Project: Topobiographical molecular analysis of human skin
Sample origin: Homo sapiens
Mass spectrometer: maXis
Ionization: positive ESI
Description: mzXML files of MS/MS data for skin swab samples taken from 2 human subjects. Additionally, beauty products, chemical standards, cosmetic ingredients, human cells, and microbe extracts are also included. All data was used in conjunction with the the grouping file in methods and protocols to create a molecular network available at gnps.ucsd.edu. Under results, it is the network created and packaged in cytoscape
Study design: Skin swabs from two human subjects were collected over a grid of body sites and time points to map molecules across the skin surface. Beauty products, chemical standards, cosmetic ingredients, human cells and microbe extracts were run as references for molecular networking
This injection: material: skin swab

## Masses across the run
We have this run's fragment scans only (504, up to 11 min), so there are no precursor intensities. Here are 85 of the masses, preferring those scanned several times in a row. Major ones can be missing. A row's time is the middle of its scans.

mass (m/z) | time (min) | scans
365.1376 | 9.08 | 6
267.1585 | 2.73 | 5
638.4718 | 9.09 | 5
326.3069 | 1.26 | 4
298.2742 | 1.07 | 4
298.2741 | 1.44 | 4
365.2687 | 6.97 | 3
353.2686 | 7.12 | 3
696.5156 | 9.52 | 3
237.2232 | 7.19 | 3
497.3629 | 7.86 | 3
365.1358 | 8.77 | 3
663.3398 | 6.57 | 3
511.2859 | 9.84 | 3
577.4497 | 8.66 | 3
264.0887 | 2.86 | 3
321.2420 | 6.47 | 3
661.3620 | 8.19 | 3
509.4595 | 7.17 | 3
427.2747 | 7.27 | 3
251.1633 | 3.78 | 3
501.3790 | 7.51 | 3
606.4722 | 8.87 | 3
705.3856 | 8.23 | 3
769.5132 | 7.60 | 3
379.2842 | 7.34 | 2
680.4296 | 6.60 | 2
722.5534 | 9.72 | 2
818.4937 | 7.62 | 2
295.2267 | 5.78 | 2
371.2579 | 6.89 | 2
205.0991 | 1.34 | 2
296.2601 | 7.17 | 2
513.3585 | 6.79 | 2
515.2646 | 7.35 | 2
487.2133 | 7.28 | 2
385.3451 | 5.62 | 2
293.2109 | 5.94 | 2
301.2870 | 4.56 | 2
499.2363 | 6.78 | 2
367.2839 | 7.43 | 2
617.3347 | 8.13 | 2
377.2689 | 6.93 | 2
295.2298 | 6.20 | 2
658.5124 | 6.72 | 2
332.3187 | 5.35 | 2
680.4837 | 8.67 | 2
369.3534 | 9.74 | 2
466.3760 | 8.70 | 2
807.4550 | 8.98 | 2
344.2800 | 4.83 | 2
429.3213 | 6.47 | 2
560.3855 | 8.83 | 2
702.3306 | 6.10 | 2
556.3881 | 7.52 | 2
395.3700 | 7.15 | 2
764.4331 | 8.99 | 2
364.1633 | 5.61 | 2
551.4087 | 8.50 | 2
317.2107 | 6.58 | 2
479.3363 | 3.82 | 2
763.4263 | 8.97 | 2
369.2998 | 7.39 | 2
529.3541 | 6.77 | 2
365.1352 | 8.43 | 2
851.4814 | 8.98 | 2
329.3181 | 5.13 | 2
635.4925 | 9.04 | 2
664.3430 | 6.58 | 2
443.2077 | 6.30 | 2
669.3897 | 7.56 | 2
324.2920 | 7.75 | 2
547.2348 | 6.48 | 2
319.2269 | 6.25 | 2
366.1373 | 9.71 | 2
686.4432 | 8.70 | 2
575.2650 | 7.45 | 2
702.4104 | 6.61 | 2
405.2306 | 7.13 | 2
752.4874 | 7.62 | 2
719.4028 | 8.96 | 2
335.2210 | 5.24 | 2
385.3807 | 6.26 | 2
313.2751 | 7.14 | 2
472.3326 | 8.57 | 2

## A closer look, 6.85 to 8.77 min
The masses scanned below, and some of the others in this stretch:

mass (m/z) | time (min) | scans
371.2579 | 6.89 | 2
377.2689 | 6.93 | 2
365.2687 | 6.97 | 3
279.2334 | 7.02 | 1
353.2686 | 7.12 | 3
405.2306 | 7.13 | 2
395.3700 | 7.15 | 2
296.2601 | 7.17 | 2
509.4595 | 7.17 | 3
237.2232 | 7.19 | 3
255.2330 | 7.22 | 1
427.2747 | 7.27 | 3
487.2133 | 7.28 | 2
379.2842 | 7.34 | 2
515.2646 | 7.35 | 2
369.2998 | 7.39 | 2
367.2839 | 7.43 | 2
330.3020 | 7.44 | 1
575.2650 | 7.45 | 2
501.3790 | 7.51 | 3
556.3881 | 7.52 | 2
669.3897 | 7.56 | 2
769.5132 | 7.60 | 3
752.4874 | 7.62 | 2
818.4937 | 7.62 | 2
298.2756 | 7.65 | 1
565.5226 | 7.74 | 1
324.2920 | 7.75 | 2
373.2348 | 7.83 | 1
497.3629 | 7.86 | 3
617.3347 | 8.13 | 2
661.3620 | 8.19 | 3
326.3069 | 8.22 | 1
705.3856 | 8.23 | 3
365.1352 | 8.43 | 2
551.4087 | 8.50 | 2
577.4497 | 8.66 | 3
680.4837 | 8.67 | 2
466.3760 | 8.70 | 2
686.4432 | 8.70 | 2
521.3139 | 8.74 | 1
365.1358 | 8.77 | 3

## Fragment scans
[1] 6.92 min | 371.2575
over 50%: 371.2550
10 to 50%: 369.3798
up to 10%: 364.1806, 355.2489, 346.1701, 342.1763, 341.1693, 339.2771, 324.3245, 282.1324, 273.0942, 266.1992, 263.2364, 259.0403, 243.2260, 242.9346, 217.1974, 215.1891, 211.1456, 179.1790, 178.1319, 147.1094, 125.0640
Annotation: Tentative composition C22H36NaO3+. Another ion of the same compound would help confirm this.

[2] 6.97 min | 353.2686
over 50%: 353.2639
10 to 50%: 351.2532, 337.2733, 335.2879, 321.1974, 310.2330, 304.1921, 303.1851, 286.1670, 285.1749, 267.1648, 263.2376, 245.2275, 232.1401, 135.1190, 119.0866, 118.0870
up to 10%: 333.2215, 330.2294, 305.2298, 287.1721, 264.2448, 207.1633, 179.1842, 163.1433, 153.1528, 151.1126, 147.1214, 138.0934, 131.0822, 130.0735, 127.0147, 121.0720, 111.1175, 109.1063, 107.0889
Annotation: Tentative composition C21H37O4+. A better scan would help confirm this.

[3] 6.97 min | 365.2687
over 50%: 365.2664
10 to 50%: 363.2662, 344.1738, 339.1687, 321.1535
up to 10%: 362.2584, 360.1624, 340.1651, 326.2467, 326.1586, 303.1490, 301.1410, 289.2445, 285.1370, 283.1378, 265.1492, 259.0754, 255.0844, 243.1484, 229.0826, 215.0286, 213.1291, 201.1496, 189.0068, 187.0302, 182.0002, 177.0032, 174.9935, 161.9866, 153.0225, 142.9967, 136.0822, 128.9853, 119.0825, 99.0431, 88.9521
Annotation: Tentative composition C20H38NaO4+. Another ion of the same compound would help confirm this.

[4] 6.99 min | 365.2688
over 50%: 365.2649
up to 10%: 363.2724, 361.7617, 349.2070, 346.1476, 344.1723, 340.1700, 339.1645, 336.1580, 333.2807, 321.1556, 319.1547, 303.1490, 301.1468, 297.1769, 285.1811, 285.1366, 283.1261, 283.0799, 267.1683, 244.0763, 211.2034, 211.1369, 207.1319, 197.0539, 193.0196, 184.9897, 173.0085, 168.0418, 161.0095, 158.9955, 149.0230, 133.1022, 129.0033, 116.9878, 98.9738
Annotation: Tentative composition C20H38NaO4+. Another ion of the same compound would help confirm this.

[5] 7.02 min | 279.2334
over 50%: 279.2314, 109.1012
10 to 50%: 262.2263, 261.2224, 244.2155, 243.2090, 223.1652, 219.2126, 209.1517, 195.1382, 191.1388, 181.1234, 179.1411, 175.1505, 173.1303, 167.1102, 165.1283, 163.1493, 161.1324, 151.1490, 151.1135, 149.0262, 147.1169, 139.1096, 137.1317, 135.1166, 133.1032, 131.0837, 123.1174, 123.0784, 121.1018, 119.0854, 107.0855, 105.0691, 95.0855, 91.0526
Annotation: The ion is C18H31O2+. Class: Fatty Acyls.
Peak formulas, by exact mass: 91.0526 = C7H7+; 95.0855 = C7H11+; 105.0691 = C8H9+; 107.0855 = C8H11+; 109.1012 = C8H13+; 119.0854 = C9H11+; 121.1018 = C9H13+; 123.0784 = C8H11O+; 123.1174 = C9H15+; 131.0837 = C10H11+; 135.1166 = C10H15+; 137.1317 = C10H17+; 139.1096 = C9H15O+; 147.1169 = C11H15+; 151.1490 = C11H19+; 161.1324 = C12H17+; 165.1283 = C11H17O+; 179.1411 = C12H19O+; 181.1234 = C11H17O2+; 195.1382 = C12H19O2+; 209.1517 = C13H21O2+; 243.2090 = C18H27+; 261.2224 = C18H29O+; 279.2314 = C18H31O2+ precursor

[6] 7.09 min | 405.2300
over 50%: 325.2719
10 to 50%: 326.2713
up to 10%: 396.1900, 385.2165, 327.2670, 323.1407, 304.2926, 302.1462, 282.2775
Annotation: Tentative composition C18H38NaO6S+. A better scan would help confirm this.
Peak formulas, by exact mass: 325.2719 = C18H38NaO3+
Candidates for C18H38O6S [M+Na]+, with the chance of each: 2-(2-tetradecoxyethoxy)ethyl hydrogen sulfate, CCCCCCCCCCCCCCOCCOCCOS(=O)(=O)O (27%); something else (73%)

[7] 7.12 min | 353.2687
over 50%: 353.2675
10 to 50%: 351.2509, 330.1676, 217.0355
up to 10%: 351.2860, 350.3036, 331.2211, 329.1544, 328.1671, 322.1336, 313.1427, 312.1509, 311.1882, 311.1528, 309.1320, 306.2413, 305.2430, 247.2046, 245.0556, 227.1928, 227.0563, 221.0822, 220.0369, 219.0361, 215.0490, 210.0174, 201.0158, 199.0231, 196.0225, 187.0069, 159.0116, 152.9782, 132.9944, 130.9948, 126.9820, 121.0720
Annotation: Tentative composition C21H37O4+. A better scan would help confirm this.

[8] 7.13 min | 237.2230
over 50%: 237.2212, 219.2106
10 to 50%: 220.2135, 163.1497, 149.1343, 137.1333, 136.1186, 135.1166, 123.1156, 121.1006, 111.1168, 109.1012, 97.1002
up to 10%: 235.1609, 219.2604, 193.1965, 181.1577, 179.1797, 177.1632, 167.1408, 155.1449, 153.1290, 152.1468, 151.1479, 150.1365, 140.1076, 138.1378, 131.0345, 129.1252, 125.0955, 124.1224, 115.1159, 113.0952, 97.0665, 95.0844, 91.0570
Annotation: The ion is C16H29O+.
Peak formulas, by exact mass: 95.0844 = C7H11+; 97.1002 = C7H13+; 109.1012 = C8H13+; 111.1168 = C8H15+; 113.0952 = C7H13O+; 121.1006 = C9H13+; 123.1156 = C9H15+; 125.0955 = C8H13O+; 129.1252 = C8H17O+; 135.1166 = C10H15+; 137.1333 = C10H17+; 151.1479 = C11H19+; 167.1408 = C11H19O+; 177.1632 = C13H21+; 179.1797 = C13H23+; 181.1577 = C12H21O+; 219.2106 = C16H27+; 237.2212 = C16H29O+ precursor

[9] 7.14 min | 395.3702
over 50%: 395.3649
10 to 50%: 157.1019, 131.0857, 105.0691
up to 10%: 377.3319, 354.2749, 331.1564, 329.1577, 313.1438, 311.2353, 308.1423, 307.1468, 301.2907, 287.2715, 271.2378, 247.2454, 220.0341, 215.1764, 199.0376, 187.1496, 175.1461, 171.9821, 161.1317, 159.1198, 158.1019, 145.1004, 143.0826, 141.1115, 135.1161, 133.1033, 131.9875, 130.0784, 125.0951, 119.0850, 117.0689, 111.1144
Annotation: Tentative composition C29H47+. A better scan would help confirm this.

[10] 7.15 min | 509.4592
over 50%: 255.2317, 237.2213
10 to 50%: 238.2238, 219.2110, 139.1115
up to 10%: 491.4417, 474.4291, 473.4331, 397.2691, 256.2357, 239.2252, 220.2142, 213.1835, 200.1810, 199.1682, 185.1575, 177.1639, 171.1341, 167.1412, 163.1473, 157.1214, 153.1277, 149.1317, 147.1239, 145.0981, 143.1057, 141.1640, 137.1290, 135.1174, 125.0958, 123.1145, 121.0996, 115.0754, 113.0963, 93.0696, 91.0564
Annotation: The ion is C32H61O4+.
Peak formulas, by exact mass: 113.0963 = C7H13O+; 115.0754 = C6H11O2+; 123.1145 = C9H15+; 125.0958 = C8H13O+; 135.1174 = C10H15+; 139.1115 = C9H15O+; 141.1640 = C10H21+; 143.1057 = C8H15O2+; 153.1277 = C10H17O+; 157.1214 = C9H17O2+; 163.1473 = C12H19+; 167.1412 = C11H19O+; 177.1639 = C13H21+; 199.1682 = C12H23O2+; 213.1835 = C13H25O2+; 219.2110 = C16H27+; 237.2213 = C16H29O+; 255.2317 = C16H31O2+; 473.4331 = C32H57O2+; 491.4417 = C32H59O3+

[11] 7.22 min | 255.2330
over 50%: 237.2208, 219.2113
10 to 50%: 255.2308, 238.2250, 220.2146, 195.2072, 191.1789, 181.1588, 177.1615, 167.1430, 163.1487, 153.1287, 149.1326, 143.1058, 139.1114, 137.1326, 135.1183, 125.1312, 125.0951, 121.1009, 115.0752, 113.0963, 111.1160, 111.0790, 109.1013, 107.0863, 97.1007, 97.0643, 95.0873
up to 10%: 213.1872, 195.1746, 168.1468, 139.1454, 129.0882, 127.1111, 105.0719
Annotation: The ion is C16H31O2+.
Peak formulas, by exact mass: 97.0643 = C6H9O+; 97.1007 = C7H13+; 107.0863 = C8H11+; 109.1013 = C8H13+; 111.0790 = C7H11O+; 111.1160 = C8H15+; 113.0963 = C7H13O+; 115.0752 = C6H11O2+; 121.1009 = C9H13+; 125.0951 = C8H13O+; 125.1312 = C9H17+; 127.1111 = C8H15O+; 137.1326 = C10H17+; 139.1114 = C9H15O+; 139.1454 = C10H19+; 143.1058 = C8H15O2+; 167.1430 = C11H19O+; 177.1615 = C13H21+; 181.1588 = C12H21O+; 191.1789 = C14H23+; 195.1746 = C13H23O+; 219.2113 = C16H27+; 237.2208 = C16H29O+; 255.2308 = C16H31O2+ precursor

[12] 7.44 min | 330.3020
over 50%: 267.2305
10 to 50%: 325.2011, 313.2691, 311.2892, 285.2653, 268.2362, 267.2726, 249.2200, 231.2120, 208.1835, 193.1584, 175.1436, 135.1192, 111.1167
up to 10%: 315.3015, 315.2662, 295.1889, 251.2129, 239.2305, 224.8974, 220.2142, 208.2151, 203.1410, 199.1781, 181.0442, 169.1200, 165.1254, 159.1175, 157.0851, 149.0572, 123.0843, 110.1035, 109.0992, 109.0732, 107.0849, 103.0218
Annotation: Tentative composition C19H40NO3+.
Peak formulas, by exact mass: 107.0849 = C8H11+; 109.0992 = C8H13+; 111.1167 = C8H15+; 157.0851 = C8H13O3+; 159.1175 = C12H15+; 165.1254 = C11H17O+; 169.1200 = C10H17O2+; 231.2120 = C17H27+; 249.2200 = C17H29O+; 267.2305 = C17H31O2+; 313.2691 = C19H37O3+

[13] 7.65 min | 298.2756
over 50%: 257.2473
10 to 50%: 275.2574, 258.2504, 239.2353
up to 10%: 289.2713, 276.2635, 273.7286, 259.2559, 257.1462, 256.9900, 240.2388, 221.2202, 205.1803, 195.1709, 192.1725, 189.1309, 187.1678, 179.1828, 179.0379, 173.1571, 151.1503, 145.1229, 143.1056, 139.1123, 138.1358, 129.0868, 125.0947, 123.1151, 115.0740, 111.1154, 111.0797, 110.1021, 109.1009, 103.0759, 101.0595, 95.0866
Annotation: The ion is C18H36NO2+.
Peak formulas, by exact mass: 101.0595 = C5H9O2+; 103.0759 = C5H11O2+; 239.2353 = C16H31O+; 257.2473 = C16H33O2+

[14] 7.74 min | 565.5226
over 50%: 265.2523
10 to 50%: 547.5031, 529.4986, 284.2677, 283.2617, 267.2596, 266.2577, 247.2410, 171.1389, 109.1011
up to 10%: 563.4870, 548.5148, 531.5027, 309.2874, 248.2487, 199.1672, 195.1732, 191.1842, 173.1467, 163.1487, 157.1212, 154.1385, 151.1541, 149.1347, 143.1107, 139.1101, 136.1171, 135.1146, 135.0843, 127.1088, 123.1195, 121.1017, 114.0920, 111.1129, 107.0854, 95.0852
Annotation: The ion is C36H69O4+.
Peak formulas, by exact mass: 95.0852 = C7H11+; 107.0854 = C8H11+; 109.1011 = C8H13+; 121.1017 = C9H13+; 135.1146 = C10H15+; 139.1101 = C9H15O+; 157.1212 = C9H17O2+; 163.1487 = C12H19+; 171.1389 = C10H19O2+; 195.1732 = C13H23O+; 199.1672 = C12H23O2+; 247.2410 = C18H31+; 265.2523 = C18H33O+; 283.2617 = C18H35O2+; 529.4986 = C36H65O2+; 547.5031 = C36H67O3+

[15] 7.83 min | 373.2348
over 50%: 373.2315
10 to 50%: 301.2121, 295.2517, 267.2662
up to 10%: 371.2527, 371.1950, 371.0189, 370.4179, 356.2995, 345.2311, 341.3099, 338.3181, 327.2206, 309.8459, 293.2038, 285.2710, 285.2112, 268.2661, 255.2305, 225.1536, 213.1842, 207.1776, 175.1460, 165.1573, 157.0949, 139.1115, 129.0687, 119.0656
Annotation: Tentative composition C21H34NaO4+.

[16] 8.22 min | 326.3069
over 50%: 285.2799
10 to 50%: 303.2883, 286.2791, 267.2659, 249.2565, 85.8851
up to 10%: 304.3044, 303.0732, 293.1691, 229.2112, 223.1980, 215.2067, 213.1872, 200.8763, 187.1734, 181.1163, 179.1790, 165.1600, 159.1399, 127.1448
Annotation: Tentative composition C20H40NO2+.
Peak formulas, by exact mass: 179.1790 = C13H23+; 249.2565 = C18H33+; 267.2659 = C18H35O+; 285.2799 = C18H37O2+

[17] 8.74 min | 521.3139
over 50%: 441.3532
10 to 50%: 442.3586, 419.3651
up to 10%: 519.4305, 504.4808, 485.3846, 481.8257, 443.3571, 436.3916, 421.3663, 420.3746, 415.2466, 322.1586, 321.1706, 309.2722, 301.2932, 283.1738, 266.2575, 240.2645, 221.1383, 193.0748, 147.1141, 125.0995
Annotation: Tentatively CCCCCCCCCCCCCCCCOCCOCCOCCOCCOS(=O)(=O)O or a related isomer (C24H50O8S, [M+Na]+). Another ion of the same compound would help confirm this.
Peak formulas, by exact mass: 221.1383 = C10H21O5+; 301.2932 = C19H41S+; 309.2722 = C18H38NaO2+; 321.1706 = C15H29O5S+; 441.3532 = C24H50NaO5+

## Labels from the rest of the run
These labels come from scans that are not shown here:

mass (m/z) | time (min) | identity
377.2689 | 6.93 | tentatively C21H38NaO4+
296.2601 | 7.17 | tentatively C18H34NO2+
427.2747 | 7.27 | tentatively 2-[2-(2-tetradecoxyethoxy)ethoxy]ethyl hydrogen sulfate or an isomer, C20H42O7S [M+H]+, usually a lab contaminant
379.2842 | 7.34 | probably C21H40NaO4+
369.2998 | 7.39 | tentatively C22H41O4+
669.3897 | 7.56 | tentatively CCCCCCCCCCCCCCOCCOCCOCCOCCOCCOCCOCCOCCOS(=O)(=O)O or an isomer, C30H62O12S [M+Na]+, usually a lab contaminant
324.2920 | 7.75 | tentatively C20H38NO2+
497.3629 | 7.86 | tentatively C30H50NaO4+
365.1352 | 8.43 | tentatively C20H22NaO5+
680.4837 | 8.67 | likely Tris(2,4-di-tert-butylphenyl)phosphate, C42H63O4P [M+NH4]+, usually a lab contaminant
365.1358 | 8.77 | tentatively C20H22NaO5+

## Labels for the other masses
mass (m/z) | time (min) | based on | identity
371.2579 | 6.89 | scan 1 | tentatively C22H36NaO3+
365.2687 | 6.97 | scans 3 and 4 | tentatively C20H38NaO4+
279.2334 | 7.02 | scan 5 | C18H31O2+
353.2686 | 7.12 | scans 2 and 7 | tentatively C21H37O4+
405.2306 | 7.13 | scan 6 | tentatively C18H38NaO6S+
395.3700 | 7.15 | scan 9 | tentatively C29H47+
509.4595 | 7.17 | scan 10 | C32H61O4+
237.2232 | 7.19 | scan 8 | C16H29O+
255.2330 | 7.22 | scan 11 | C16H31O2+
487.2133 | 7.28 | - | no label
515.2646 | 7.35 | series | probably an ethoxylated polymer, one of a series 44.026 Da apart in neutral mass
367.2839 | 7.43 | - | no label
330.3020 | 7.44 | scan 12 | tentatively C19H40NO3+
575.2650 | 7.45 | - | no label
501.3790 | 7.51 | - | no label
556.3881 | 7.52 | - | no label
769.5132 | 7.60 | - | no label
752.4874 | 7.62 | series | probably an ethoxylated polymer, one of a series 44.026 Da apart in neutral mass
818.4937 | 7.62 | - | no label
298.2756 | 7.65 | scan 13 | C18H36NO2+
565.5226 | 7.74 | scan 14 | C36H69O4+
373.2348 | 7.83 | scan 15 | tentatively C21H34NaO4+
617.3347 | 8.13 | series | probably an ethoxylated polymer, one of a series 44.026 Da apart in neutral mass
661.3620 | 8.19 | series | probably an ethoxylated polymer, one of a series 44.026 Da apart in neutral mass
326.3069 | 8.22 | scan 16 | tentatively C20H40NO2+
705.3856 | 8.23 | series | probably an ethoxylated polymer, one of a series 44.026 Da apart in neutral mass
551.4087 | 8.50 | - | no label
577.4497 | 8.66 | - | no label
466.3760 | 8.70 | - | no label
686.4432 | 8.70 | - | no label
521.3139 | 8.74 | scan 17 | tentatively CCCCCCCCCCCCCCCCOCCOCCOCCOCCOS(=O)(=O)O or an isomer, C24H50O8S [M+Na]+, usually a lab contaminant